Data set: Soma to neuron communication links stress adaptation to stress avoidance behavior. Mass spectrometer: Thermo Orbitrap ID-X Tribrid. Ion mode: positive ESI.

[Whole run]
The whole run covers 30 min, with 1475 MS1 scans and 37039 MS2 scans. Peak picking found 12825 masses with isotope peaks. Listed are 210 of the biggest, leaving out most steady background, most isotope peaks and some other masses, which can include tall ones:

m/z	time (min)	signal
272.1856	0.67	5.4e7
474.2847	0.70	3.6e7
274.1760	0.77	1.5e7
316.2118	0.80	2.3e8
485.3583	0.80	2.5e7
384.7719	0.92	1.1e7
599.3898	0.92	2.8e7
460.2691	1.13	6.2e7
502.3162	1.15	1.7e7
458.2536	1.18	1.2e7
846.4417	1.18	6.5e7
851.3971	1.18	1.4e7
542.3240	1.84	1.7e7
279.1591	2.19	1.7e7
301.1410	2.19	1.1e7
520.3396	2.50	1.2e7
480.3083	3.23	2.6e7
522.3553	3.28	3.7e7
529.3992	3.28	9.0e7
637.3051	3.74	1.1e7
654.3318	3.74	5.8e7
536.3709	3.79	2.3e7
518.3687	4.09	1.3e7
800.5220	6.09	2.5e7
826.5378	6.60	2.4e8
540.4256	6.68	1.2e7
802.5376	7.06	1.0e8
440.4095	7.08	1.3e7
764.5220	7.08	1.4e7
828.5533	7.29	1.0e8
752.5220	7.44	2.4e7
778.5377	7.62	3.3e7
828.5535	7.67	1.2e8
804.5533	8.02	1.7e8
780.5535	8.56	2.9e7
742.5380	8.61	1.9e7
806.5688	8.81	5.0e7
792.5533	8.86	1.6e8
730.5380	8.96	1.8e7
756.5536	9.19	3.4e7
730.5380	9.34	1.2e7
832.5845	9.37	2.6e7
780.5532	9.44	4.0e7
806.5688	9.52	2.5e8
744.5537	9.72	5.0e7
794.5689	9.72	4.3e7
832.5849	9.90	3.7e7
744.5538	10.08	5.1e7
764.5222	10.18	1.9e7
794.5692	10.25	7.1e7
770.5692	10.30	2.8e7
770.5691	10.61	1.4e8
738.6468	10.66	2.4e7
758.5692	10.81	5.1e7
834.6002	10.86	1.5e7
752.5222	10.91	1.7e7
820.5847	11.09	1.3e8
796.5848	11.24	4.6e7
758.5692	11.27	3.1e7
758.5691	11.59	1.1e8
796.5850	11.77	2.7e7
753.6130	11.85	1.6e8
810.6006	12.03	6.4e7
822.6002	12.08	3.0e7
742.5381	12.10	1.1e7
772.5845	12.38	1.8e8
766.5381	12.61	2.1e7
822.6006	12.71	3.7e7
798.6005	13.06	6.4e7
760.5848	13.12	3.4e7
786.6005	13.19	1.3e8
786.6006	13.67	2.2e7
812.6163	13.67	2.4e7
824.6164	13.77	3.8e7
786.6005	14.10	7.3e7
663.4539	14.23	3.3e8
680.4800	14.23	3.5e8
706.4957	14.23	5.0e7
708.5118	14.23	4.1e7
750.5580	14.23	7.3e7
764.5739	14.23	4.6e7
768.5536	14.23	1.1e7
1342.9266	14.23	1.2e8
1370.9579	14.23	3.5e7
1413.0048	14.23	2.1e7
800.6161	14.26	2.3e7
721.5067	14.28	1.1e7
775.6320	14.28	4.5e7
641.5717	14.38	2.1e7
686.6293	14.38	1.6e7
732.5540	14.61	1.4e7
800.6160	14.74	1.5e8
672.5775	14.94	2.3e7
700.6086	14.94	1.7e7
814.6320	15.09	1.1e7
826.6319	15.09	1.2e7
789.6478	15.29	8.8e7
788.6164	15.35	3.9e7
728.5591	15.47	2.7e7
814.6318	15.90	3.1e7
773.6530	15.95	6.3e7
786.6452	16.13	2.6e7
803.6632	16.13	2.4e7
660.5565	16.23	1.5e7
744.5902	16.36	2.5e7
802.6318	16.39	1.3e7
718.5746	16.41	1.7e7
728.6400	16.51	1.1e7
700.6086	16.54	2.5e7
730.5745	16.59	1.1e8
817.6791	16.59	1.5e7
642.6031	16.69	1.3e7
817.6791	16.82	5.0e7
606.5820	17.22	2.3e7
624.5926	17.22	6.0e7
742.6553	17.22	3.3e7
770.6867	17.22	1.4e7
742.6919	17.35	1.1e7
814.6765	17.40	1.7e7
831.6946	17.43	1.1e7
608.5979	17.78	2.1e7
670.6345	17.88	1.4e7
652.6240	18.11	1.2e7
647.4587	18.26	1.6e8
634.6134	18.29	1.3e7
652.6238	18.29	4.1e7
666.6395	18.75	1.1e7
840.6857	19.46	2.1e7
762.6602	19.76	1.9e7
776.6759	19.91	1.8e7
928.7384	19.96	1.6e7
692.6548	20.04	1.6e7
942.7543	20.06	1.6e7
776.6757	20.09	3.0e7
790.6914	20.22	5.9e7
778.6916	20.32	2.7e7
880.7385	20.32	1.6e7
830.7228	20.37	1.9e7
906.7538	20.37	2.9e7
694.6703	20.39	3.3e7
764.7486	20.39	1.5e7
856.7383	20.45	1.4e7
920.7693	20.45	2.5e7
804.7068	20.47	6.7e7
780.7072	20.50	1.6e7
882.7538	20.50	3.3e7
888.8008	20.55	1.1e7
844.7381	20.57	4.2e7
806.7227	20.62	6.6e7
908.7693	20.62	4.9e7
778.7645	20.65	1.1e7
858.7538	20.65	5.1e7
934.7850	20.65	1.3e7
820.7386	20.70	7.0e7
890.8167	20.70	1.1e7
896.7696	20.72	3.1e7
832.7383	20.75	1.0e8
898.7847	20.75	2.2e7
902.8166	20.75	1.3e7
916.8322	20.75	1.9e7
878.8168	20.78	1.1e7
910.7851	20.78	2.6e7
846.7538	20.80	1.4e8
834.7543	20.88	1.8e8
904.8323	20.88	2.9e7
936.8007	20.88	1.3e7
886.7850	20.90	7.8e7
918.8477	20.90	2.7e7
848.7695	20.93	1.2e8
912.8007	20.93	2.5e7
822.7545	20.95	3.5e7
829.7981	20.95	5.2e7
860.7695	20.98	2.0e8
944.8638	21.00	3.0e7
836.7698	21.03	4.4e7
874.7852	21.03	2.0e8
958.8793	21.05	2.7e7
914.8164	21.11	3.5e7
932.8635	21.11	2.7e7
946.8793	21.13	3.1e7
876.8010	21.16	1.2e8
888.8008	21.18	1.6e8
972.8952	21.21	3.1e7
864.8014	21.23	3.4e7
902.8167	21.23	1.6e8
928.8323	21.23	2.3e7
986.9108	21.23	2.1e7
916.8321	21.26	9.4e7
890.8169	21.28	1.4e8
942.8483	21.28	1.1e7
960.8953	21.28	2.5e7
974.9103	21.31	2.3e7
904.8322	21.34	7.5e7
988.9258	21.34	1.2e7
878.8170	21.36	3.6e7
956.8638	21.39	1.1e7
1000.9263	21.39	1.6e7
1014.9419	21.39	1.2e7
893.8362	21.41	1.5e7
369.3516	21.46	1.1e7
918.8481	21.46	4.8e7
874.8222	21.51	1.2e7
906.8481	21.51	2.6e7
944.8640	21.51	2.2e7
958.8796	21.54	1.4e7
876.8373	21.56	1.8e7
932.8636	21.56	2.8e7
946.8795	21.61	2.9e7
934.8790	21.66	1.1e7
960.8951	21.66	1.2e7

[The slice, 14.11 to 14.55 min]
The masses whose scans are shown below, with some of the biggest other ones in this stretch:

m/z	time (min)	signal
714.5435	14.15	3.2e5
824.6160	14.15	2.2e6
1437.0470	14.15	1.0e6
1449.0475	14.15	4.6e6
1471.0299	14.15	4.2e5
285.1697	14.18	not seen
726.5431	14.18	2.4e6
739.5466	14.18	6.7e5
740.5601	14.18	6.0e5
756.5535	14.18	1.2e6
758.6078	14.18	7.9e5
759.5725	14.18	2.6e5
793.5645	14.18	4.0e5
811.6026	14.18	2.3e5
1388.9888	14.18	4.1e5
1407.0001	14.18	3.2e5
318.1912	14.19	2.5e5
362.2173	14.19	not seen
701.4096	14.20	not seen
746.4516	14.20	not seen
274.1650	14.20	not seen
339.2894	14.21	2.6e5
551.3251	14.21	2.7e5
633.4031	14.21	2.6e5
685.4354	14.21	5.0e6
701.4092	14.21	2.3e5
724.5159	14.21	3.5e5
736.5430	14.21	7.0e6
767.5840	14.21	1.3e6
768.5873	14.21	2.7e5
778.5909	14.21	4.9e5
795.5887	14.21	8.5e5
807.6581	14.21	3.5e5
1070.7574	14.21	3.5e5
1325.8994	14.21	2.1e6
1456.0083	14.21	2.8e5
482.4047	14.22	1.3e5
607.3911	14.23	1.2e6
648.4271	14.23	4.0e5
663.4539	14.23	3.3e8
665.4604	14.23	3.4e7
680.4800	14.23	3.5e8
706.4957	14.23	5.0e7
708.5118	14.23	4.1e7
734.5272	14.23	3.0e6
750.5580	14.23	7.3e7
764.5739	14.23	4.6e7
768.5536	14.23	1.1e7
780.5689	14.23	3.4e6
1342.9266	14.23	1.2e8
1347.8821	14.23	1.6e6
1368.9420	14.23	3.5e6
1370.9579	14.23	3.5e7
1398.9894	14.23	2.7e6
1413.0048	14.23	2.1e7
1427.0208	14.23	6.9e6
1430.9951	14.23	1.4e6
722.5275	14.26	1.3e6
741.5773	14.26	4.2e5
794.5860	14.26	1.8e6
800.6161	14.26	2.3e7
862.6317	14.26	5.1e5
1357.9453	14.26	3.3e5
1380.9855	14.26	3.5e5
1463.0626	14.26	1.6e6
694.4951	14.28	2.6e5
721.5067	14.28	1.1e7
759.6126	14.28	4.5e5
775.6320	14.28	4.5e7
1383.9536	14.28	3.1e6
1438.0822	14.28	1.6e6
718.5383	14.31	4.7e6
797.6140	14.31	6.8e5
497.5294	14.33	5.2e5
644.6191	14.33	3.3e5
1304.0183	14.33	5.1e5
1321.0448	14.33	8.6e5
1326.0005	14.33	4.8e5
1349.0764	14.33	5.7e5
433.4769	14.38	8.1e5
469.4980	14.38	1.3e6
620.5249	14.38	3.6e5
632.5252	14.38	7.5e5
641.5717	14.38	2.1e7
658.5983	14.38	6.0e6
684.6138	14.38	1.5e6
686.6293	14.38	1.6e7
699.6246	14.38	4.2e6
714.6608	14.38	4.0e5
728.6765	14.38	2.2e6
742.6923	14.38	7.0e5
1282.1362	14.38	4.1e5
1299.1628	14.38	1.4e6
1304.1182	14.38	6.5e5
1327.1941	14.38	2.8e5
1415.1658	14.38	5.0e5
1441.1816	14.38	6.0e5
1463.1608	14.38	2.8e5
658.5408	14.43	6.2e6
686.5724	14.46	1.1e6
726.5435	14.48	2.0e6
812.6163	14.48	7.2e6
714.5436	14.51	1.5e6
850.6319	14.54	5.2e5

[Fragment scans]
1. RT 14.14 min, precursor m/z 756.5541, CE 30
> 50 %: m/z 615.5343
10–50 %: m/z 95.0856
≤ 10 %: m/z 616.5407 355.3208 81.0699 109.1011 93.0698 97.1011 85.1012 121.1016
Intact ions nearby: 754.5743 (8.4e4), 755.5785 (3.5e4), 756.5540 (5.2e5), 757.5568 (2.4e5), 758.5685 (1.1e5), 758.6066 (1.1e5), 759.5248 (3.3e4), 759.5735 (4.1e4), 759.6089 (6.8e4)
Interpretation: [M+H]+ of PE 37:3, C42H78NO8P (rule-based lipid annotation). Sum composition; the individual chains are not resolved.
Peak assignments: 616.5407 = C36H75NO4P+; 615.5343 = C40H71O4+; 355.3208 = C22H43O3+; 121.1016 = C9H13+; 109.1011 = C8H13+; 97.1011 = C7H13+; 95.0856 = C7H11+; 93.0698 = C7H9+; 85.1012 = C6H13+; 81.0699 = C6H9+

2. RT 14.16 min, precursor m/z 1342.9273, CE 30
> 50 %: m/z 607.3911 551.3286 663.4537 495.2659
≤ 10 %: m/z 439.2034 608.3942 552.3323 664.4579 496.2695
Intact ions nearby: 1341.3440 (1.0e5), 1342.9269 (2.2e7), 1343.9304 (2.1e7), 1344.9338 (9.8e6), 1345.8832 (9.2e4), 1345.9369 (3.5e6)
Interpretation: Ion formula probably C84H130NO8P2+. Another ion of the same compound would help confirm this. Much of the strong signal is not assigned to this ion.

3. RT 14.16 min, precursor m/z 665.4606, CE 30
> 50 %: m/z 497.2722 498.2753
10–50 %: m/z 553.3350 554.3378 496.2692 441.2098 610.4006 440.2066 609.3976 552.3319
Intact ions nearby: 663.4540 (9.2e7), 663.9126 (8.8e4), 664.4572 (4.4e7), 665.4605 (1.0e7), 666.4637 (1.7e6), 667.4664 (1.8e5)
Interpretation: Ion formula probably C42H64O4P+. The selected precursor is its M+2 isotope peak.

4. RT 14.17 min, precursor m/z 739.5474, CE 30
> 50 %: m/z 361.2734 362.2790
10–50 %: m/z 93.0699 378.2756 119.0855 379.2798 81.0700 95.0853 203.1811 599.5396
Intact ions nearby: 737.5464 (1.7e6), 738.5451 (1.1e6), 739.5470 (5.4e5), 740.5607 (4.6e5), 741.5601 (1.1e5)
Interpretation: Ion formula probably C42H77NO7P+. Class: Glycerophospholipids. The selected precursor is its M+1 isotope peak.

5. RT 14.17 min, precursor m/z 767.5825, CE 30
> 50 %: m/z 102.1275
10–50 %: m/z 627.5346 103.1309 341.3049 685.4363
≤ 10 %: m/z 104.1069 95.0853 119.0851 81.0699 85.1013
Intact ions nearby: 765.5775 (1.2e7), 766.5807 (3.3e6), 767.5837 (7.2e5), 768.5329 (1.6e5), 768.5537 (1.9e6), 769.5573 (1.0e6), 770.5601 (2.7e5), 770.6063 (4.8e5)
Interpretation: By mass alone: 119.0851 C9H11+, 104.1069 C5H14NO+, 102.1275 C6H16N+, 95.0853 C7H11+, 81.0699 C6H9+.

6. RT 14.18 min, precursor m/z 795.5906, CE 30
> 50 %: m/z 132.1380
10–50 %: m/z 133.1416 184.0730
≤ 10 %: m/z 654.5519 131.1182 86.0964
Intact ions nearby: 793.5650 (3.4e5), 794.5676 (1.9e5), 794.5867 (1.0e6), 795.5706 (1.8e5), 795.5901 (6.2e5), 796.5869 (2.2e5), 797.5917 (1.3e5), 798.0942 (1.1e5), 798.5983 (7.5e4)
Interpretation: By mass alone: 132.1380 C7H18NO+, 86.0964 C5H12N+.

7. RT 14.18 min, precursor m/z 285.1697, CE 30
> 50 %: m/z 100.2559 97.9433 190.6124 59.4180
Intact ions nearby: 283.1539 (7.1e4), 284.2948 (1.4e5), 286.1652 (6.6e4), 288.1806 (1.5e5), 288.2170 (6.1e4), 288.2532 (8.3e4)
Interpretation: Ion formula probably C15H25O5+. Another ion of the same compound would help confirm this. Much of the strong signal is not assigned to this ion.

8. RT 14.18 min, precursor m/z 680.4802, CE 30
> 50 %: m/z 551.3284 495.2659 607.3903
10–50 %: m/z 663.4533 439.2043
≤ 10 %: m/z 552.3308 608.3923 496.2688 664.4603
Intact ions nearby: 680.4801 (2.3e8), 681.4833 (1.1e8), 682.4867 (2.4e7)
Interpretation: Likely Tris(2,4-di-tert-butylphenyl)phosphate, CC(C)(C)c1ccc(OP(=O)(Oc2ccc(C(C)(C)C)cc2C(C)(C)C)Oc2ccc(C(C)(C)C)cc2C(C)(C)C)c(C(C)(C)C)c1 (C42H63O4P, [M+NH4]+). Class: Organic phosphoric acids and derivatives.
Candidates for C42H63O4P [M+NH4]+, with the chance of each: Tris(2,4-di-tert-butylphenyl)phosphate, CC(C)(C)c1ccc(OP(=O)(Oc2ccc(C(C)(C)C)cc2C(C)(C)C)Oc2ccc(C(C)(C)C)cc2C(C)(C)C)c(C(C)(C)C)c1, p=0.80; other, p=0.20
Peak assignments: 663.4533 = C42H64O4P+ (NH3 lost); 607.3903 = C38H56O4P+ (C4H11N lost); 551.3284 = C34H48O4P+; 495.2659 = C30H40O4P+

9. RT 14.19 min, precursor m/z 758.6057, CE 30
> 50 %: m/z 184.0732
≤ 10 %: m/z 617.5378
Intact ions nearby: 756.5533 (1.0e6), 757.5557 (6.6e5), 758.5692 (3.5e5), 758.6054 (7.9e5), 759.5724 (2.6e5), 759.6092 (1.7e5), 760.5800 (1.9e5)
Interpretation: Ion formula probably C43H85NO7P+. Class: Glycerophospholipids.
Peak assignments: 184.0732 = C5H15NO4P+

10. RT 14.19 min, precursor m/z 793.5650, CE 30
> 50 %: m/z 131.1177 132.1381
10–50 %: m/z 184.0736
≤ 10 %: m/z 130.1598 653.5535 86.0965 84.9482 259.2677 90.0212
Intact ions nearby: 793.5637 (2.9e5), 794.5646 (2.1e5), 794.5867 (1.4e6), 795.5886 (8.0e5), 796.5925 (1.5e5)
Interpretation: By mass alone: 132.1381 C7H18NO+, 131.1177 C6H15N2O+.

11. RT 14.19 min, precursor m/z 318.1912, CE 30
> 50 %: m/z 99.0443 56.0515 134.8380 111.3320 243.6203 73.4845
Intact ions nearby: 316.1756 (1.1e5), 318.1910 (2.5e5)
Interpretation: Ion formula probably C15H28NO6+. Much of the strong signal is not assigned to this ion.

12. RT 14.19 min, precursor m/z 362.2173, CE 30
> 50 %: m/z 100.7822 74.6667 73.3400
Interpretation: Ion formula probably C17H32NO7+. This scan alone may not settle the call. Much of the strong signal is not assigned to this ion.

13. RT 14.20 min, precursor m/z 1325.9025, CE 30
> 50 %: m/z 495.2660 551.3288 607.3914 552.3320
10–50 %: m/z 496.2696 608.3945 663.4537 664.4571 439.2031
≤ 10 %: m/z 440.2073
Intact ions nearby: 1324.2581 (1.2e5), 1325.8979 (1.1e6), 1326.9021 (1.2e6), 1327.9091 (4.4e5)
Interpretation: Comes out with scan 8, and together they fit one molecule, C42H63O4P, as [M+NH4]+ there and [2M+H]+ here. That would make the ion C84H127O8P2+.

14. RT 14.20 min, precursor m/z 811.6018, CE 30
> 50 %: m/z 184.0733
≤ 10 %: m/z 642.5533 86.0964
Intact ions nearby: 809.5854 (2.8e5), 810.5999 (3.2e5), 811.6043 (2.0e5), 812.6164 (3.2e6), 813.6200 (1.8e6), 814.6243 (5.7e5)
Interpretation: C46H85NO8P+; most likely C46H84NO8P as [M+H]+. No structure assigned. The selected precursor is its M+1 isotope peak.

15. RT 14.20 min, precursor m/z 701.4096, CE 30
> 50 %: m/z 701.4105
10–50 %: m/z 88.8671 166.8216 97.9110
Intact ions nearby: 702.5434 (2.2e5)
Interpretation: Ion formula probably C42H63KO4P+. Another ion of the same compound would help confirm this.

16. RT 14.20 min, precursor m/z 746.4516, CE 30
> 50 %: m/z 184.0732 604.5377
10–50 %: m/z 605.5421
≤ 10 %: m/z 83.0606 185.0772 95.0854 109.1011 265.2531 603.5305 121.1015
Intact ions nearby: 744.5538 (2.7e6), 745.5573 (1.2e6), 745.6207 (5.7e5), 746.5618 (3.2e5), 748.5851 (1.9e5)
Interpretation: By mass alone: 109.1011 C8H13+, 95.0854 C7H11+, 83.0606 C4H7N2+.

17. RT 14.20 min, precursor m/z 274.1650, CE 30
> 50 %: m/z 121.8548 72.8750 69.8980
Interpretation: The ion is C13H24NO5+. This scan alone may not settle the call. Much of the strong signal is not assigned to this ion.

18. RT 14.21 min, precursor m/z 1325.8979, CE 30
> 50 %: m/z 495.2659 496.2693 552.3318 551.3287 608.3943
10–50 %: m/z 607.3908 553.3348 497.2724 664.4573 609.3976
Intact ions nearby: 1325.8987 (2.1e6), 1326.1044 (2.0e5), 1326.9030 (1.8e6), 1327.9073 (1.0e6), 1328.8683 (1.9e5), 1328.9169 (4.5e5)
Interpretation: Appears at about the same time as scan 8, and the two masses fit one molecule, C42H63O4P, as [M+NH4]+ there and [2M+H]+ here. That would make the ion C84H127O8P2+.

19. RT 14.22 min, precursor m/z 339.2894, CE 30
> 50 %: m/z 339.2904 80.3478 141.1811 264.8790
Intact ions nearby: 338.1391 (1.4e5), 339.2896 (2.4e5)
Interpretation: The ion is C21H39O3+. This scan alone may not settle the call. Much of the strong signal is not assigned to this ion.

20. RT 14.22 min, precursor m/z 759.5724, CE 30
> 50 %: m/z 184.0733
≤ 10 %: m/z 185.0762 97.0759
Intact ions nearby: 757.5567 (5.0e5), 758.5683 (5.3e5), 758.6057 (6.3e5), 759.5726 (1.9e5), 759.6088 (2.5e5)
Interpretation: Likely the lipid PC 34:2 (C42H80NO8P, [M+H]+). The selected precursor is its M+1 isotope peak. The spectrum may be mixed.

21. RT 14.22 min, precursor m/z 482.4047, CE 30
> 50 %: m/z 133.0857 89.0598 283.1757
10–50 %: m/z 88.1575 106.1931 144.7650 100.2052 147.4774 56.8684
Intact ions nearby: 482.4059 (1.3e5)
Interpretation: C25H56NO7+; most likely C25H52O7 as [M+NH4]+. No structure assigned.

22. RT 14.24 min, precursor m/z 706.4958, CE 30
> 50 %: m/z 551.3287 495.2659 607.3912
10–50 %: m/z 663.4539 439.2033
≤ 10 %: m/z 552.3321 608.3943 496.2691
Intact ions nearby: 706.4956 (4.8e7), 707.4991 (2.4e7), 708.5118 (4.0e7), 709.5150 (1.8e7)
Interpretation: Formula candidates: C44H69NO4P+, score 0.48.

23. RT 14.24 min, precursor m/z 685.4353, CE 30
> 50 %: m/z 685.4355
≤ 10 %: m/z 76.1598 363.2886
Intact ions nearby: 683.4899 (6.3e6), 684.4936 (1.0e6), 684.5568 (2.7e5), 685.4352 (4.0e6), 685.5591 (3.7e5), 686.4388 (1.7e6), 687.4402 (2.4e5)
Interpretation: Comes out with scan 8, and the two masses fit one molecule, C42H63O4P, as [M+NH4]+ there and [M+Na]+ here. That would make the ion C42H63NaO4P+.

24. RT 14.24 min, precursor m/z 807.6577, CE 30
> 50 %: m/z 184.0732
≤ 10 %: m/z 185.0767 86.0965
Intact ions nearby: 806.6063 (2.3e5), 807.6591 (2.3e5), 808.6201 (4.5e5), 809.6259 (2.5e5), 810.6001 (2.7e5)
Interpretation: The ion is C44H92N2O8P+. Class: Glycerophospholipids.
Peak assignments: 184.0732 = C5H15NO4P+

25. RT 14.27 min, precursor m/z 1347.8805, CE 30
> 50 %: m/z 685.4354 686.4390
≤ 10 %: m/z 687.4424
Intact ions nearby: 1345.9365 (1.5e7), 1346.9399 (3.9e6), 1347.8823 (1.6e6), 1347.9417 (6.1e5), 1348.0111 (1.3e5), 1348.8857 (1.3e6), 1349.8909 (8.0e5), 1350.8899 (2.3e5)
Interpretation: Appears at about the same time as scan 8, and together they fit one molecule, C42H63O4P, as [M+NH4]+ there and [2M+Na]+ here. The ion is then C84H126NaO8P2+.

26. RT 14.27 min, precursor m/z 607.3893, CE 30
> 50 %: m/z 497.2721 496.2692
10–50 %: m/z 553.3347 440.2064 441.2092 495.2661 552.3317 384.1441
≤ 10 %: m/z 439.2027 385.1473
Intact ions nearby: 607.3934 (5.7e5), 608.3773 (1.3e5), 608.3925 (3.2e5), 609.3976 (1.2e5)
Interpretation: Appears at about the same time as scan 8, whose fragments include this mass, so it may be a piece broken off in the ion source. From this scan alone: Ion formula probably C38H56O4P+. This scan alone may not settle the call. Much of the strong signal is not assigned to this ion.

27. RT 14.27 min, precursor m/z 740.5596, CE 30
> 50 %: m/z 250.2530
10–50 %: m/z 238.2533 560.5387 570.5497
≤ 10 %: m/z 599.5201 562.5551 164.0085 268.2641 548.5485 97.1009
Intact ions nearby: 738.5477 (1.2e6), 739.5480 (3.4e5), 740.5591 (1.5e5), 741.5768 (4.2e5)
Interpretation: Ion formula probably C42H79NO7P+. Class: Glycerophospholipids. This scan alone may not settle the call.
Peak assignments: 562.5551 = C37H72NO2+; 560.5387 = C37H70NO2+; 250.2530 = C17H32N+; 238.2533 = C16H32N+; 97.1009 = C7H13+

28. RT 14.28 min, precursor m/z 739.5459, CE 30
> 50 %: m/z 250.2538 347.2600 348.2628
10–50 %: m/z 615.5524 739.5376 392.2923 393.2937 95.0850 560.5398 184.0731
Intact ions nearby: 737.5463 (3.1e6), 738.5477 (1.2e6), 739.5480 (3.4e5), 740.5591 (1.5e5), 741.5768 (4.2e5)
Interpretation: Ion formula probably C42H77NO7P+. The selected precursor is its M+1 isotope peak.

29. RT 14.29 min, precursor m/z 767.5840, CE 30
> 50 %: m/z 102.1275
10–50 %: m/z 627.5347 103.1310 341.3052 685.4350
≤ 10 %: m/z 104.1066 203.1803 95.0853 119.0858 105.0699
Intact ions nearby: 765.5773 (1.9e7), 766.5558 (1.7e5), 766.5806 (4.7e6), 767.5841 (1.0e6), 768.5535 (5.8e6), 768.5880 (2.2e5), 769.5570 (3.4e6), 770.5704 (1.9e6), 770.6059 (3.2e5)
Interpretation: By mass alone: 104.1066 C5H14NO+, 102.1275 C6H16N+.

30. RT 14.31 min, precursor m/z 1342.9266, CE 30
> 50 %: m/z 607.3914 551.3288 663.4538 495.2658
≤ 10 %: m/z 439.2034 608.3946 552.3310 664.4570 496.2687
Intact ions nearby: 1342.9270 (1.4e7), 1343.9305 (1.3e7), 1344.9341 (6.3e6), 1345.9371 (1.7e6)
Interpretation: Appears at about the same time as scan 8, and together they fit one molecule, C42H63O4P, as [M+NH4]+ there and [2M+NH4]+ here. The ion is then C84H130NO8P2+.

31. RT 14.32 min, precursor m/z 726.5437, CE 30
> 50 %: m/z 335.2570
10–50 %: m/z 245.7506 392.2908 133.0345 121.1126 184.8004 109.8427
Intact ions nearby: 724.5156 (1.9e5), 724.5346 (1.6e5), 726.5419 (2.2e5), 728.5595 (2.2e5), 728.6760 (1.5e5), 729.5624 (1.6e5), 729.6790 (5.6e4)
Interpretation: Ion formula probably C41H77NO7P+.
Peak assignments: 392.2908 = C20H43NO4P+; 335.2570 = C21H35O3+

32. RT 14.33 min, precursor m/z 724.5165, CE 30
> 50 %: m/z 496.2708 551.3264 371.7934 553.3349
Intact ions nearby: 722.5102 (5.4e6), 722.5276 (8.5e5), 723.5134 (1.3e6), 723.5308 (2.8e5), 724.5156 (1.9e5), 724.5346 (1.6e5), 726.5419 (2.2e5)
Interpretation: Ion formula probably C35H75NNaO12+. Another ion of the same compound would help confirm this.
Peak assignments: 496.2708 = C20H43NNaO11+

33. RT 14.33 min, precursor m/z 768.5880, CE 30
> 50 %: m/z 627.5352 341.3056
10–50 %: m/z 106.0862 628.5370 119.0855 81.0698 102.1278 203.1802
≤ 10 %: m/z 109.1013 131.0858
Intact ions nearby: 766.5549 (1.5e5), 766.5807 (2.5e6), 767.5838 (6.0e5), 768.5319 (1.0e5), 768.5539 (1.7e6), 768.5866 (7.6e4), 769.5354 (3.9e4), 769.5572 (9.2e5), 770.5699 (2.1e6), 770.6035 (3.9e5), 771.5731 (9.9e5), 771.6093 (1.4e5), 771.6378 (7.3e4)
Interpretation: By mass alone: 119.0855 C9H11+, 109.1013 C8H13+, 106.0862 C4H12NO2+, 102.1278 C6H16N+, 81.0698 C6H9+. The spectrum may be mixed.

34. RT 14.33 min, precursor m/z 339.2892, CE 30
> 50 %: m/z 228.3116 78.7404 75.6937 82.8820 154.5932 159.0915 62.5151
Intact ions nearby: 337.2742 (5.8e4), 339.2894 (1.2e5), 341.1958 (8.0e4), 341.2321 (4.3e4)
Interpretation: The ion is C21H39O3+. This scan alone may not settle the call. Much of the strong signal is not assigned to this ion.

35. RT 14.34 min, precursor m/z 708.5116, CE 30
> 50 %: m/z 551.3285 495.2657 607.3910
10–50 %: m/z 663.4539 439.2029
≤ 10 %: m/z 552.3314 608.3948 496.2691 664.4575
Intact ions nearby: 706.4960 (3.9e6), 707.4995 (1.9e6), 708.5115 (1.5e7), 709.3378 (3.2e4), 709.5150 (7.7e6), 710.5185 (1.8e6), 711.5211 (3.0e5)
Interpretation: Neutral losses: C2H7N to 663.4539. Formula candidates: C44H71NO4P+, score 0.47.

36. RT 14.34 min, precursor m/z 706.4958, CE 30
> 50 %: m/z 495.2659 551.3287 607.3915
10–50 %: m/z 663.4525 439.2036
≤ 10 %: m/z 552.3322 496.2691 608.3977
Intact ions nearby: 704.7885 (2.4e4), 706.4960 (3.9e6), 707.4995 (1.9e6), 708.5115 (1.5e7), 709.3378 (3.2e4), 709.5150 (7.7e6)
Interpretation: Formula candidates: C44H69NO4P+, score 0.43.

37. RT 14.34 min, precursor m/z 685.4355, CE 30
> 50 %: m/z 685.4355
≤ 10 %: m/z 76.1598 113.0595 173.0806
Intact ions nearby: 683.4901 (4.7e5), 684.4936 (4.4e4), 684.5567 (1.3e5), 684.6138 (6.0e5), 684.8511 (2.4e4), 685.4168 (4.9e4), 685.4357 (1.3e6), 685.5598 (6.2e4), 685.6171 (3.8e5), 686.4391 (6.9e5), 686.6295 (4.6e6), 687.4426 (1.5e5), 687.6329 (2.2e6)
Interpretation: Appears at about the same time as scan 8, and the two masses fit one molecule, C42H63O4P, as [M+NH4]+ there and [M+Na]+ here. That would make the ion C42H63NaO4P+.

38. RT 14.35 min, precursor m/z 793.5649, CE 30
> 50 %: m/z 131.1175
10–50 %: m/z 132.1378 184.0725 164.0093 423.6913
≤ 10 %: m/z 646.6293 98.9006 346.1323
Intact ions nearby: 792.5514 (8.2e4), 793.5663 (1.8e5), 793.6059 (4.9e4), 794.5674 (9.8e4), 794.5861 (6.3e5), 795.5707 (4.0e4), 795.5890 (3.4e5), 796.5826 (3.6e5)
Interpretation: By mass alone: 132.1378 C7H18NO+, 131.1175 C6H15N2O+.

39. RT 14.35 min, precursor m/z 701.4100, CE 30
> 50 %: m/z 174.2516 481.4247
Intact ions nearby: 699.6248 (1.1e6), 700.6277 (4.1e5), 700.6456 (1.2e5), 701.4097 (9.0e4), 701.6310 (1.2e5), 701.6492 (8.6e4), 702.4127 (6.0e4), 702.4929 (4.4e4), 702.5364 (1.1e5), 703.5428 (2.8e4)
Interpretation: Comes out with scan 8, and together they fit one molecule, C42H63O4P, as [M+NH4]+ there and [M+K]+ here. The ion is then C42H63KO4P+.

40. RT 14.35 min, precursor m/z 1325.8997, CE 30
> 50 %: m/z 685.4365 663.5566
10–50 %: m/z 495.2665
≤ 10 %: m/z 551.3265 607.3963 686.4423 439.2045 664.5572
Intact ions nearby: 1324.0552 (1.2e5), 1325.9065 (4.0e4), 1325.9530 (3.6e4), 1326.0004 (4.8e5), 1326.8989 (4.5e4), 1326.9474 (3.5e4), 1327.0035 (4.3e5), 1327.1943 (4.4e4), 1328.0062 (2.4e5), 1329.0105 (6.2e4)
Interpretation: Comes out with scan 8, and the two masses fit one molecule, C42H63O4P, as [M+NH4]+ there and [2M+H]+ here. The ion is then C84H127O8P2+.

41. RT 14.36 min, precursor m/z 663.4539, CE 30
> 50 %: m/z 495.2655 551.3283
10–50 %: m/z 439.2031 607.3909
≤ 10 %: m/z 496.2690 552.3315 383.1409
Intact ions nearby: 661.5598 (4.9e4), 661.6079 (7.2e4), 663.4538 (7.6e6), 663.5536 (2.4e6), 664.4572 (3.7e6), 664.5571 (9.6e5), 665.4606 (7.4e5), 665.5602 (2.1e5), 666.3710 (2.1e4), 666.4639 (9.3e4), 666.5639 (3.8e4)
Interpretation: Appears at about the same time as scan 8, and the two masses fit one molecule, C42H63O4P, as [M+NH4]+ there and [M+H]+ here. Level 2: Tris(2,4-di-tert-butylphenyl)phosphate | C42H63O4P | [M+H]+ | CC(C)(C)c1ccc(OP(=O)(Oc2ccc(C(C)(C)C)cc2C(C)(C)C)Oc2ccc(C(C)(C)C)cc2C(C)(C)C)c(C(C)(C)C)c1. Class: Organic phosphoric acids and derivatives.
Peak assignments: 607.3909 = C38H56O4P+ (C4H8 lost); 551.3283 = C34H48O4P+; 495.2655 = C30H40O4P+; 439.2031 = C26H32O4P+; 383.1409 = C22H24O4P+

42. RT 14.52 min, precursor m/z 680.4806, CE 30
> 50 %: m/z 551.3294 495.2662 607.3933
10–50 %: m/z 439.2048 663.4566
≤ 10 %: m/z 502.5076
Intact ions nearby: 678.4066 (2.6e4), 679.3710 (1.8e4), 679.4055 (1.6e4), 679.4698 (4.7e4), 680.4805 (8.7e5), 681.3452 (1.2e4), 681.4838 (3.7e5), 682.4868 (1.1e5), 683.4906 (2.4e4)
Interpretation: Ion formula probably C42H67NO4P+. This scan alone may not settle the call.

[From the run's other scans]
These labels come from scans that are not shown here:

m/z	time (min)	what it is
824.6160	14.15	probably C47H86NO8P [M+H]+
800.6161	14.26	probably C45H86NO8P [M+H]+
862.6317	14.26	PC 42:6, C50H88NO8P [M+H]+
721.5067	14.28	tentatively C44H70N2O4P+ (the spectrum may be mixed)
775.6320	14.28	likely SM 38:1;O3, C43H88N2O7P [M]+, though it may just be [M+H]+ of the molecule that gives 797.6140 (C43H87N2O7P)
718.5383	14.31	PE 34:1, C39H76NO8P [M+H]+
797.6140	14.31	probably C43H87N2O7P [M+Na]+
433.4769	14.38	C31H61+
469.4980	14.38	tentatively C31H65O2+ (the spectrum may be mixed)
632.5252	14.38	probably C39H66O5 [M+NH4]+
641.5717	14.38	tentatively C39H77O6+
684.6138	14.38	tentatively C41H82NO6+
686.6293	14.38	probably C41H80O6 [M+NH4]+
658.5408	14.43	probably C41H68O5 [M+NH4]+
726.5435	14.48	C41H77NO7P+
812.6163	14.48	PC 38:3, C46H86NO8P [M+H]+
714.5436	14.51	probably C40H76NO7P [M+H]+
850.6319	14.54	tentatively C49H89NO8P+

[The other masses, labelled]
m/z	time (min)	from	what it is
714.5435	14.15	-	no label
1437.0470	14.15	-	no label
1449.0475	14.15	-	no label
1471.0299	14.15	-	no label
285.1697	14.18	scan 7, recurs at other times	tentatively C15H25O5+ (the spectrum may be mixed) (not in the survey scan, so doubtful) (perhaps background, or a peak's tail)
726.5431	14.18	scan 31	tentatively C41H77NO7P+
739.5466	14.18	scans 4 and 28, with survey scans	probably an isotope peak of 736.5430
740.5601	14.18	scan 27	tentatively C42H79NO7P+
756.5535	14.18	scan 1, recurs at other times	PE 37:3, C42H78NO8P [M+H]+ (perhaps background, or a peak's tail)
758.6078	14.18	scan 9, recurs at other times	tentatively C43H85NO7P+ (perhaps background, or a peak's tail)
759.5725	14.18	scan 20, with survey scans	probably an isotope peak of 758.5691
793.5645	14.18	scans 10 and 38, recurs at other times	no label (perhaps background, or a peak's tail)
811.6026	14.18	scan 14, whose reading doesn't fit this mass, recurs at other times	no label (perhaps background, or a peak's tail)
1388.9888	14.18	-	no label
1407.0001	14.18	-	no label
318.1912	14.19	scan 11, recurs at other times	tentatively C15H28NO6+ (the spectrum may be mixed) (perhaps background, or a peak's tail)
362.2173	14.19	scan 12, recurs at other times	tentatively C17H32NO7+ (the spectrum may be mixed) (not in the survey scan, so doubtful) (perhaps background, or a peak's tail)
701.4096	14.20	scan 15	tentatively C42H63KO4P+ (not in the survey scan, so doubtful)
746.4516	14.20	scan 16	no label
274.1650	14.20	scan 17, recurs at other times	probably C13H24NO5+ (the spectrum may be mixed) (not in the survey scan, so doubtful) (perhaps background, or a peak's tail)
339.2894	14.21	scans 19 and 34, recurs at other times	probably C21H39O3+ (the spectrum may be mixed) (perhaps background, or a peak's tail)
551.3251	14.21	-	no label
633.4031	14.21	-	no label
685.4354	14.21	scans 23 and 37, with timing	probably [M+Na]+ of the molecule that gives 680.4800 (likely Tris(2,4-di-tert-butylphenyl)phosphate), usually a lab contaminant
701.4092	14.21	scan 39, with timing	probably [M+K]+ of the molecule that gives 680.4800 (likely Tris(2,4-di-tert-butylphenyl)phosphate), usually a lab contaminant
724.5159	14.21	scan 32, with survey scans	probably an isotope peak of 721.5067, and not the ion that its scan alone suggests
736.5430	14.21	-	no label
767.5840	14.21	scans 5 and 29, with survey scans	probably an isotope peak of 764.5739
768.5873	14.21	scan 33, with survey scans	probably an isotope peak of 764.5739
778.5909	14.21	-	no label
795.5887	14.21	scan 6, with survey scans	probably an isotope peak of 794.5860
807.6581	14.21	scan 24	C44H92N2O8P+
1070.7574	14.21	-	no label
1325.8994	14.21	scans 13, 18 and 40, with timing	probably [2M+H]+ of the molecule that gives 680.4800 (likely Tris(2,4-di-tert-butylphenyl)phosphate), usually a lab contaminant
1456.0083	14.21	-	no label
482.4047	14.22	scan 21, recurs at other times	probably C25H52O7 [M+NH4]+ (perhaps background, or a peak's tail)
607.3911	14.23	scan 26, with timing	C38H56O4P+, probably an in-source fragment of the molecule that gives 680.4800 (likely Tris(2,4-di-tert-butylphenyl)phosphate), usually a lab contaminant
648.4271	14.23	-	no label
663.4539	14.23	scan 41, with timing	probably [M+H]+ of the molecule that gives 680.4800 (likely Tris(2,4-di-tert-butylphenyl)phosphate), usually a lab contaminant
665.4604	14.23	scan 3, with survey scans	probably an isotope peak of 663.4539
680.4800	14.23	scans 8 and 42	likely Tris(2,4-di-tert-butylphenyl)phosphate, C42H63O4P [M+NH4]+, usually a lab contaminant
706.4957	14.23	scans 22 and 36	no label
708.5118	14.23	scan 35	no label
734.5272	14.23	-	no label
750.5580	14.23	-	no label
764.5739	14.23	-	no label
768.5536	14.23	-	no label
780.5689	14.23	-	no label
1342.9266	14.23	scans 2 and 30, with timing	probably [2M+NH4]+ of the molecule that gives 680.4800 (likely Tris(2,4-di-tert-butylphenyl)phosphate), usually a lab contaminant
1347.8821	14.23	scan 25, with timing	probably [2M+Na]+ of the molecule that gives 680.4800 (likely Tris(2,4-di-tert-butylphenyl)phosphate), usually a lab contaminant
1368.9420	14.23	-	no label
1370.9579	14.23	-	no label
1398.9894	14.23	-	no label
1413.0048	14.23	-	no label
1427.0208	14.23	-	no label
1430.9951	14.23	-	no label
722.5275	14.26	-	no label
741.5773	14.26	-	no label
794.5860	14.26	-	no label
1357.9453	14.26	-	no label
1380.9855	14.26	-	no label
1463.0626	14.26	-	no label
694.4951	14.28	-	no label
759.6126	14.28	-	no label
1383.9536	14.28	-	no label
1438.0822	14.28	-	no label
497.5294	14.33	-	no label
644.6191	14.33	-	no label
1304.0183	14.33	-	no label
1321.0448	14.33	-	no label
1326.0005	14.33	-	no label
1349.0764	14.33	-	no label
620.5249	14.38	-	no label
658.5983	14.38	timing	probably [M+NH4]+ of the molecule that gives 641.5717 (tentatively C39H76O6)
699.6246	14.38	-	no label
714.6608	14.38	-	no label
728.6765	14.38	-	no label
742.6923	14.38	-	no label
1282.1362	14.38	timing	probably [2M+H]+ of the molecule that gives 641.5717 (tentatively C39H76O6)
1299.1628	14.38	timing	probably [2M+NH4]+ of the molecule that gives 641.5717 (tentatively C39H76O6)
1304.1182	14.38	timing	probably [2M+Na]+ of the molecule that gives 641.5717 (tentatively C39H76O6)
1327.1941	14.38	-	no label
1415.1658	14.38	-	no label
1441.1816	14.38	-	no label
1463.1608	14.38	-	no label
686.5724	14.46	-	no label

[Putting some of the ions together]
- At 14.23 min, 8 masses probably come from one molecule, likely Tris(2,4-di-tert-butylphenyl)phosphate (C42H63O4P), usually a lab contaminant: 680.4800 [M+NH4]+, 663.4539 [M+H]+, 685.4354 [M+Na]+, 701.4092 [M+K]+, 1325.8994 [2M+H]+, 1347.8821 [2M+Na]+, 1342.9266 [2M+NH4]+ and 607.3911 fragment.
- At 14.38 min, 5 masses probably come from one molecule, C39H76O6: 641.5717 [M+H]+, 658.5983 [M+NH4]+, 1282.1362 [2M+H]+, 1304.1182 [2M+Na]+ and 1299.1628 [2M+NH4]+.